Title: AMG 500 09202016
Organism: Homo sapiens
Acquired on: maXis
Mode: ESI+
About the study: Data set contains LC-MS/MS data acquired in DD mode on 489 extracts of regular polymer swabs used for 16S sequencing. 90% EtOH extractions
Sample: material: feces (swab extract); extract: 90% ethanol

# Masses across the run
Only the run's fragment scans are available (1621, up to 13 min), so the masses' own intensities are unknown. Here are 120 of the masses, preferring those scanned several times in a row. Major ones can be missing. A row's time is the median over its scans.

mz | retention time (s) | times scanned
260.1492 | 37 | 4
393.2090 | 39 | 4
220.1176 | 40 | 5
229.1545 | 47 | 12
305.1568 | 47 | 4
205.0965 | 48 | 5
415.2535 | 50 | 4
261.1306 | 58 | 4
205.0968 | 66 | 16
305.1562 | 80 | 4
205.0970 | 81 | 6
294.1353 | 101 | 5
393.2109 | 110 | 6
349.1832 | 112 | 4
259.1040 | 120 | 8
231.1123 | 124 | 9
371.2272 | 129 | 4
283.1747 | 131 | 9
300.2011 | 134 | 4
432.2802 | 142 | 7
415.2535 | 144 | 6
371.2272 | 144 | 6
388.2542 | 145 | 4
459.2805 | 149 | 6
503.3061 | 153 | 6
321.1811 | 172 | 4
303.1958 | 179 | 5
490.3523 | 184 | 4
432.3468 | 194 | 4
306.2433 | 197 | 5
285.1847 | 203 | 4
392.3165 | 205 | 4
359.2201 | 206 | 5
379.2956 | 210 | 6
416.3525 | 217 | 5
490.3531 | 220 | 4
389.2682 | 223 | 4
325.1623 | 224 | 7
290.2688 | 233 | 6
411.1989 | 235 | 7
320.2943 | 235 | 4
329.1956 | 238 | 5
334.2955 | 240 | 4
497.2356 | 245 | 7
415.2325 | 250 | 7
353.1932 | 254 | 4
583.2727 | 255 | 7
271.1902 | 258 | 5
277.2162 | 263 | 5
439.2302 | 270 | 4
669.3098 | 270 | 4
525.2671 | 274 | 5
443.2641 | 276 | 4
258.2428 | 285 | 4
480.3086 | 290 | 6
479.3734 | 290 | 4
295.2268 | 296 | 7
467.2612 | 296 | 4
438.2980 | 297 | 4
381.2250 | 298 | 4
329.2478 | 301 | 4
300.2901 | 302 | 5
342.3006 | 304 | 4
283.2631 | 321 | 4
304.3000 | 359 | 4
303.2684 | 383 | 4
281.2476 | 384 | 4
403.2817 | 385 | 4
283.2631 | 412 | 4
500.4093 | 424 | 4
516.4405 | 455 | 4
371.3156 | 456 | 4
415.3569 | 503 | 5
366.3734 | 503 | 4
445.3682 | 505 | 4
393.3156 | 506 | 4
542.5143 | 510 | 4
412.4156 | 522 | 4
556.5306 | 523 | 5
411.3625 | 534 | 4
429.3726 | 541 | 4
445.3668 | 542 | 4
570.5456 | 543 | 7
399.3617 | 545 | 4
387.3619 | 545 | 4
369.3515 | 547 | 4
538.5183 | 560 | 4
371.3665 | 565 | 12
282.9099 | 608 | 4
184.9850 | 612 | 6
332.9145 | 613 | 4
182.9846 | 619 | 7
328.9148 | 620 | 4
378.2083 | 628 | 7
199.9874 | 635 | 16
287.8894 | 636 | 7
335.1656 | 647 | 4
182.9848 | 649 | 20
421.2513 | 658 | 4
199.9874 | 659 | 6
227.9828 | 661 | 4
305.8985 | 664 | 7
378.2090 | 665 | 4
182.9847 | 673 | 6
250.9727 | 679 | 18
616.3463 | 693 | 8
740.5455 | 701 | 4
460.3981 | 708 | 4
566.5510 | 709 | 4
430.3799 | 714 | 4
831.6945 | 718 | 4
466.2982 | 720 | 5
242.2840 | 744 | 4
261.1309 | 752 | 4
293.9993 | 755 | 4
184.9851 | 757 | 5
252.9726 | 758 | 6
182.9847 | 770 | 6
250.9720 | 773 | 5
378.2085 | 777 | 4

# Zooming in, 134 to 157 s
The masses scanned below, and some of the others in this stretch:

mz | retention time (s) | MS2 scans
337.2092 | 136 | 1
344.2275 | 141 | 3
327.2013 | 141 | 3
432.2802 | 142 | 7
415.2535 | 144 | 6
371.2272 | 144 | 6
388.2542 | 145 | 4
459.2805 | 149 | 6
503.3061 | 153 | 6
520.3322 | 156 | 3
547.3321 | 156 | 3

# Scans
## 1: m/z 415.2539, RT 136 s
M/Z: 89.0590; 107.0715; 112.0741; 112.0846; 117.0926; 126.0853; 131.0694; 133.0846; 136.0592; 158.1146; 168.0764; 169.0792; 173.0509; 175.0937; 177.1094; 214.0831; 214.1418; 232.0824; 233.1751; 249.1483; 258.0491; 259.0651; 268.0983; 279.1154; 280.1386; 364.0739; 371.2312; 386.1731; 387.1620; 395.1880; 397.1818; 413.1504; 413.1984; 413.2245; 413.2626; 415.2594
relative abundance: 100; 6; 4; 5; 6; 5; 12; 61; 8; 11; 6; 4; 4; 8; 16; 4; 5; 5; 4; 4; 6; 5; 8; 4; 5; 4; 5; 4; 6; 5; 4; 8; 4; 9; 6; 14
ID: [M+H]+ of C18H38O10, probably Nonaethylene glycol, OCCOCCOCCOCCOCCOCCOCCOCCOCCO. Likely class: Organooxygen compounds.
Candidates for C18H38O10 [M+H]+, with the chance of each:
- Nonaethylene glycol, OCCOCCOCCOCCOCCOCCOCCOCCOCCO (0.82)
- OCCOCCOCCOCC(COCCO)COCCOCCOCCO (0.04)
- OCCOCCOCCOCCOCCOCC(O)CCC(CO)(CO)CO (0.03)
- none of these (0.11)

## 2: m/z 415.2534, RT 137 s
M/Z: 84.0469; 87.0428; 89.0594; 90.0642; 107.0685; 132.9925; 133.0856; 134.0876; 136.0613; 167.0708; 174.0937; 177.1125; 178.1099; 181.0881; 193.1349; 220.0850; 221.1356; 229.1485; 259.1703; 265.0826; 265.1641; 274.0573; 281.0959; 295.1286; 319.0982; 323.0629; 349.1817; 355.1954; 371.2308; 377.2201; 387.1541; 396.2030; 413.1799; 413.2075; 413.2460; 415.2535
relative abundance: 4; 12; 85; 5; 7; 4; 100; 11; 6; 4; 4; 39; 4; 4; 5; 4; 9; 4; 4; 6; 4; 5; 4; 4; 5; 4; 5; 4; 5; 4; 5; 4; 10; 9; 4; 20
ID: [M+H]+ of C18H38O10, probably Nonaethylene glycol, OCCOCCOCCOCCOCCOCCOCCOCCOCCO. This scan alone may not settle the call.
Candidates for C18H38O10 [M+H]+, with the chance of each:
- Nonaethylene glycol, OCCOCCOCCOCCOCCOCCOCCOCCOCCO (0.77)
- OCCOCCOCCOCCOCCOCC(O)CCC(CO)(CO)CO (0.03)
- OCCOCCOCCOCC(COCCO)COCCOCCOCCO (0.03)
- none of these (0.17)

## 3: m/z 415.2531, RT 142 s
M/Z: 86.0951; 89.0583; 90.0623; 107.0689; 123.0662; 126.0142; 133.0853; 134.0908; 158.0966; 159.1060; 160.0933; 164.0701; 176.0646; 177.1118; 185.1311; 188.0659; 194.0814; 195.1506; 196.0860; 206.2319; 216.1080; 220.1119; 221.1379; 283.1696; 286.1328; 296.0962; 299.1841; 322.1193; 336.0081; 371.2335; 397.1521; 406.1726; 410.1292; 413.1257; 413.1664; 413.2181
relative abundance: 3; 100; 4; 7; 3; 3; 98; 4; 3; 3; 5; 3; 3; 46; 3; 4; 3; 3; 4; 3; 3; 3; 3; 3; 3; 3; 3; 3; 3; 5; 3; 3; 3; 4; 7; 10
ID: [M+H]+ of C18H38O10, probably Nonaethylene glycol, OCCOCCOCCOCCOCCOCCOCCOCCOCCO. This scan alone may not settle the call.
Candidates for C18H38O10 [M+H]+, with the chance of each:
- Nonaethylene glycol, OCCOCCOCCOCCOCCOCCOCCOCCOCCO (0.76)
- OCCOCCOCCOCC(COCCO)COCCOCCOCCO (0.04)
- none of these (0.20)

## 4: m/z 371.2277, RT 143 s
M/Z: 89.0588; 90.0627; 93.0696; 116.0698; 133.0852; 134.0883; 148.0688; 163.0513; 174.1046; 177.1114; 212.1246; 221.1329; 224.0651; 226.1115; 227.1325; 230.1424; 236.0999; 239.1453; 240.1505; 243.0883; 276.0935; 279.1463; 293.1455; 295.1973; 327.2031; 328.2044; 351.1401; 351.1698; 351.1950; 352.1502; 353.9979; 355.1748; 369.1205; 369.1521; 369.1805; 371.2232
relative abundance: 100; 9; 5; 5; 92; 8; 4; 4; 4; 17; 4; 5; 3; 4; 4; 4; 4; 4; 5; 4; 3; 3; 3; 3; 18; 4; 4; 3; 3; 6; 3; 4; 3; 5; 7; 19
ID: Composition C16H35O9+; not identified further. This scan alone may not settle the call.

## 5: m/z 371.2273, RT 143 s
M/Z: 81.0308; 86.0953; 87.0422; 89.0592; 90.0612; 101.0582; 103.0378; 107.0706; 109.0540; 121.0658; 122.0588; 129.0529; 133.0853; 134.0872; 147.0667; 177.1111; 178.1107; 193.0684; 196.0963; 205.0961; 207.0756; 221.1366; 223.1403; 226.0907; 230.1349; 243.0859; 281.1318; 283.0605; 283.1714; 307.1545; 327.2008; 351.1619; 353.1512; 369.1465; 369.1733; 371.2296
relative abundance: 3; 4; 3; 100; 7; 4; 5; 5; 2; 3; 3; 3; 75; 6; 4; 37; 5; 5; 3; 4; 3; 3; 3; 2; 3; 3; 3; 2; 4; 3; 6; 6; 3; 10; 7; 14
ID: Composition C16H35O9+; not identified further. This scan alone may not settle the call.

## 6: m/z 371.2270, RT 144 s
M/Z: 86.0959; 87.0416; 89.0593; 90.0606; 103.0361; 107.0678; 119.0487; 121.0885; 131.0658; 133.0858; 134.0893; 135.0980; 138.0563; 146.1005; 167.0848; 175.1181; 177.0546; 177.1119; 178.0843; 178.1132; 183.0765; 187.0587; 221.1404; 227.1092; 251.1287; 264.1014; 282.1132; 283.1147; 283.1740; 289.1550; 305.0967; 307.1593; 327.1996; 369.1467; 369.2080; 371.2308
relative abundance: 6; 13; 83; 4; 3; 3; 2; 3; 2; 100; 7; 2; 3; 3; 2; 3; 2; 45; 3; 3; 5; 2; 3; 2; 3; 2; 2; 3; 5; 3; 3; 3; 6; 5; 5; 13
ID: [M+H]+ of C16H34O9, probably Octaethylene glycol, OCCOCCOCCOCCOCCOCCOCCOCCO. Likely class: Organooxygen compounds.
Candidates for C16H34O9 [M+H]+, with the chance of each:
- Octaethylene glycol, OCCOCCOCCOCCOCCOCCOCCOCCO (0.88)
- none of these (0.12)

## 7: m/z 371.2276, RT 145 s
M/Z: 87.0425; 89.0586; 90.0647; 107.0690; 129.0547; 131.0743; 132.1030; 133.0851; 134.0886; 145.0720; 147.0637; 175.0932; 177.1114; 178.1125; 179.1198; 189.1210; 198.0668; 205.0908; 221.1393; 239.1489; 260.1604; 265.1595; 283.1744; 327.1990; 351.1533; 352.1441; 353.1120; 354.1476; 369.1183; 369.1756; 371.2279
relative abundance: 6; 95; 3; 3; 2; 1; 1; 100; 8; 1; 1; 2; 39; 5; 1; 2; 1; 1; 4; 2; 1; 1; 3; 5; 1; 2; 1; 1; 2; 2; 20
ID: C16H34O9, seen as [M+H]+; assigned to Octaethylene glycol, OCCOCCOCCOCCOCCOCCOCCOCCO.
Candidates for C16H34O9 [M+H]+, with the chance of each:
- Octaethylene glycol, OCCOCCOCCOCCOCCOCCOCCOCCO (0.91)
- none of these (0.09)

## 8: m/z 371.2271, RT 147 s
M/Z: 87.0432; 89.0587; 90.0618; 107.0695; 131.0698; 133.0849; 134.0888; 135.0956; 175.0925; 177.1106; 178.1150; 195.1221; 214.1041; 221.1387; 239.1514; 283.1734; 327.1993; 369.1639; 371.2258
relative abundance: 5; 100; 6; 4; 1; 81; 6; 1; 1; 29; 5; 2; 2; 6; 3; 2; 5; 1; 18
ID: Composition C16H35O9+; not identified further. Likely class: Organooxygen compounds.

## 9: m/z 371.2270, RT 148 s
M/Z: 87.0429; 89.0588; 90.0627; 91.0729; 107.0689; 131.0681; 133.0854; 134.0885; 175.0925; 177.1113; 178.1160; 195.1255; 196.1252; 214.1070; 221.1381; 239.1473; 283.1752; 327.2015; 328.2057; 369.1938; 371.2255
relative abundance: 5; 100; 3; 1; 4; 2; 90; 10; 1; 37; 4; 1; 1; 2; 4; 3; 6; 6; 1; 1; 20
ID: C16H34O9, seen as [M+H]+; assigned to Octaethylene glycol, OCCOCCOCCOCCOCCOCCOCCOCCO. Likely class: Organooxygen compounds.
Candidates for C16H34O9 [M+H]+, with the chance of each:
- Octaethylene glycol, OCCOCCOCCOCCOCCOCCOCCOCCO (0.91)
- none of these (0.09)

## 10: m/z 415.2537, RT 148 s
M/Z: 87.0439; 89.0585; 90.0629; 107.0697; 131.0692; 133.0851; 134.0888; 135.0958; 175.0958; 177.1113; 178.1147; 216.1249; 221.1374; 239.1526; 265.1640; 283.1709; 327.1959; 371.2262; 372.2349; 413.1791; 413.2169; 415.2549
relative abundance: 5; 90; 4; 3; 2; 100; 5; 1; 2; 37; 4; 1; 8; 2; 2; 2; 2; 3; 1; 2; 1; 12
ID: Level 2: Nonaethylene glycol | C18H38O10 | [M+H]+ | OCCOCCOCCOCCOCCOCCOCCOCCOCCO. Compound class: Organooxygen compounds.

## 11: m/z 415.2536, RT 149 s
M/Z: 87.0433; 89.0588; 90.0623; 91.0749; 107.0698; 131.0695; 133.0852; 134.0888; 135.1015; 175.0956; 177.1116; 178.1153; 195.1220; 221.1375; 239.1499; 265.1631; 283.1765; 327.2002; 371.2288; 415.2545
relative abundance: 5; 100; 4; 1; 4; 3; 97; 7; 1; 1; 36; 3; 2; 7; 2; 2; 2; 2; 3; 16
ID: [M+H]+ of Nonaethylene glycol (C18H38O10); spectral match. OCCOCCOCCOCCOCCOCCOCCOCCOCCO. Class: Organic oxygen compounds / Organooxygen compounds.

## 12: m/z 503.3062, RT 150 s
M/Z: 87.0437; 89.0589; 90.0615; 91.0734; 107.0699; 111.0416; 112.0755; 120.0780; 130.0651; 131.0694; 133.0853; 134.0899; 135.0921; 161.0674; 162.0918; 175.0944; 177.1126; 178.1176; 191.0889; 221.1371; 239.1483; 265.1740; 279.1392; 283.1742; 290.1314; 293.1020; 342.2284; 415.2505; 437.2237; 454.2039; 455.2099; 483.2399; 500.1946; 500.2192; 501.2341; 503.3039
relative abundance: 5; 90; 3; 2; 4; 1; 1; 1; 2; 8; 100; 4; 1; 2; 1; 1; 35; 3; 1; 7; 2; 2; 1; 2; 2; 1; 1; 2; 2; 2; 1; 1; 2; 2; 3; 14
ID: [M+H]+, C22H46O12, OCCOCCOCCOCCOCCOCCOCCOCCOCCOCCOCCO, undecaethylene glycol [level 2]

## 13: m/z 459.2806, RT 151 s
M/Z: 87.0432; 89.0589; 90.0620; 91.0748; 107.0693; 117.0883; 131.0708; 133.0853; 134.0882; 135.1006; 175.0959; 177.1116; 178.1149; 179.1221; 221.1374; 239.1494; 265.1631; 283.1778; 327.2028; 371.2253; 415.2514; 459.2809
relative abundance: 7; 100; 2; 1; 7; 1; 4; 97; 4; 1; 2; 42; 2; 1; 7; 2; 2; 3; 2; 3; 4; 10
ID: [M+H]+ of C20H42O11. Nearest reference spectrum decaethylene glycol, OCCOCCOCCOCCOCCOCCOCCOCCOCCOCCO; the fit is partial, so an isomer is as likely.

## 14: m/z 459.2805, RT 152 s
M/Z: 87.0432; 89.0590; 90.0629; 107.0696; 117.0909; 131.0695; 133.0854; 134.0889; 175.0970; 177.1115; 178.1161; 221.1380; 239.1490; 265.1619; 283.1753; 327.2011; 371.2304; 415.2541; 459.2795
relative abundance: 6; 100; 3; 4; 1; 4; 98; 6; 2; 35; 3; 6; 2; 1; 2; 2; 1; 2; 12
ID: Tentative: decaethylene glycol (C20H42O11, [M+H]+), OCCOCCOCCOCCOCCOCCOCCOCCOCCOCCO, or a close isomer.

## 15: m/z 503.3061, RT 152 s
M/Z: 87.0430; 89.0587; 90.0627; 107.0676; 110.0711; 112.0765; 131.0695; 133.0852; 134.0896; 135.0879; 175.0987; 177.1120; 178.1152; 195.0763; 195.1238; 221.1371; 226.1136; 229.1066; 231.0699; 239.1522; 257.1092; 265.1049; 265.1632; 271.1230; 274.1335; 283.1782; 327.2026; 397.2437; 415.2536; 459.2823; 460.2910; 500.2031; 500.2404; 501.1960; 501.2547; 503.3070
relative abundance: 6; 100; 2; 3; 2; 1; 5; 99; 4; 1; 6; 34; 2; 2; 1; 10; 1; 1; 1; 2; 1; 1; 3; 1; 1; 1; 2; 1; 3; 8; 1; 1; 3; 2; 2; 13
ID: undecaethylene glycol, C22H46O12, [M+H]+, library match (level 2). SMILES OCCOCCOCCOCCOCCOCCOCCOCCOCCOCCOCCO

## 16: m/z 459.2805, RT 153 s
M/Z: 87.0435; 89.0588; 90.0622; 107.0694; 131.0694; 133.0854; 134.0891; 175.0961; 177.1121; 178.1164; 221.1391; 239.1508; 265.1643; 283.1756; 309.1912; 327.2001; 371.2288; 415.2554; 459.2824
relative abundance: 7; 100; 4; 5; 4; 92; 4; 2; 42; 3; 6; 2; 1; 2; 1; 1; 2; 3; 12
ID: C20H42O11, seen as [M+H]+; assigned to decaethylene glycol, OCCOCCOCCOCCOCCOCCOCCOCCOCCOCCO. Likely class: Organooxygen compounds.
Candidates for C20H42O11 [M+H]+, with the chance of each:
- decaethylene glycol, OCCOCCOCCOCCOCCOCCOCCOCCOCCOCCO (0.90)
- none of these (0.10)

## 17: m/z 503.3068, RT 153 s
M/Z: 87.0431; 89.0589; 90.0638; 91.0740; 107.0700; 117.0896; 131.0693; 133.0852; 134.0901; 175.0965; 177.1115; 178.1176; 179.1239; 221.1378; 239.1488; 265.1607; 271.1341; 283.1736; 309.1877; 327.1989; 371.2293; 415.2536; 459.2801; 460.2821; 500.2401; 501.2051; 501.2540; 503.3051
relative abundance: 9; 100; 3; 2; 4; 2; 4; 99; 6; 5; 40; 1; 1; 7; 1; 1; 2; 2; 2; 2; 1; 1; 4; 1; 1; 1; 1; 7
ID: undecaethylene glycol, C22H46O12, [M+H]+, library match (level 2). SMILES OCCOCCOCCOCCOCCOCCOCCOCCOCCOCCOCCO

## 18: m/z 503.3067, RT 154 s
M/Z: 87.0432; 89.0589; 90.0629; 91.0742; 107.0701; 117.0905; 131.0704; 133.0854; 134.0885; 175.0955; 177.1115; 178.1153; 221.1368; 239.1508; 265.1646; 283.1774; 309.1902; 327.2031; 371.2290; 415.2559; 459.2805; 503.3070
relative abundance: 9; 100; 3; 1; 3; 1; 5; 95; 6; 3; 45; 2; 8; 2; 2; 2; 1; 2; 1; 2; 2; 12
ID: [M+H]+ of undecaethylene glycol (C22H46O12); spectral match. OCCOCCOCCOCCOCCOCCOCCOCCOCCOCCOCCO

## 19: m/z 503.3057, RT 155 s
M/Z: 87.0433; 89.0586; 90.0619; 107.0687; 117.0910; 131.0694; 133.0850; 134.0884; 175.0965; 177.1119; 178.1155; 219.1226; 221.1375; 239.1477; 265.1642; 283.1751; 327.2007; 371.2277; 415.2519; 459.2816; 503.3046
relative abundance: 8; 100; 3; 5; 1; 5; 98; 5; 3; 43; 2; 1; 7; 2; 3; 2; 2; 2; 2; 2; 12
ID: Level 2: undecaethylene glycol | C22H46O12 | [M+H]+ | O(CCOCCOCCO)CCOCCOCCOCCOCCOCCOCCOCCO. (Organooxygen compounds)

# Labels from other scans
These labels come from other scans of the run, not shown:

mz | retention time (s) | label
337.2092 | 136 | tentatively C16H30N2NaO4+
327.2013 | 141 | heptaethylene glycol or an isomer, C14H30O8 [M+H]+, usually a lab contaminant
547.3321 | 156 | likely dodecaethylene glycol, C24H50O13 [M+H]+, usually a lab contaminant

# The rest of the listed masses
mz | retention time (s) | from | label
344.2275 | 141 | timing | probably [M+NH4]+ of the molecule that gives 327.2013 (heptaethylene glycol or an isomer), usually a lab contaminant
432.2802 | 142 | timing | probably [M+NH4]+ of the molecule that gives 415.2535 (likely Nonaethylene glycol), usually a lab contaminant
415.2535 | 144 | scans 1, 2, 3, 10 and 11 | likely Nonaethylene glycol, C18H38O10 [M+H]+, usually a lab contaminant
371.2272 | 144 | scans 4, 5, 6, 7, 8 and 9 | likely Octaethylene glycol, C16H34O9 [M+H]+, usually a lab contaminant
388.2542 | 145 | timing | probably [M+NH4]+ of the molecule that gives 371.2272 (likely Octaethylene glycol), usually a lab contaminant
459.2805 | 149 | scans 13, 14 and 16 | decaethylene glycol, C20H42O11 [M+H]+, usually a lab contaminant
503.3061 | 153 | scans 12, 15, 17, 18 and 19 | putatively undecaethylene glycol, C22H46O12 [M+H]+, usually a lab contaminant
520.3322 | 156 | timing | probably [M+NH4]+ of the molecule that gives 503.3061 (putatively undecaethylene glycol), usually a lab contaminant

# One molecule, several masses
- At 141 s, 2 masses probably come from one molecule, heptaethylene glycol or an isomer (C14H30O8), usually a lab contaminant: 327.2013 [M+H]+ and 344.2275 [M+NH4]+.
- At 144 s, 2 masses probably come from one molecule, likely Nonaethylene glycol (C18H38O10), usually a lab contaminant: 415.2535 [M+H]+ and 432.2802 [M+NH4]+.
- At 144 s, 2 masses probably come from one molecule, likely Octaethylene glycol (C16H34O9), usually a lab contaminant: 371.2272 [M+H]+ and 388.2542 [M+NH4]+.
- At 153 s, 2 masses probably come from one molecule, putatively undecaethylene glycol (C22H46O12), usually a lab contaminant: 503.3061 [M+H]+ and 520.3322 [M+NH4]+.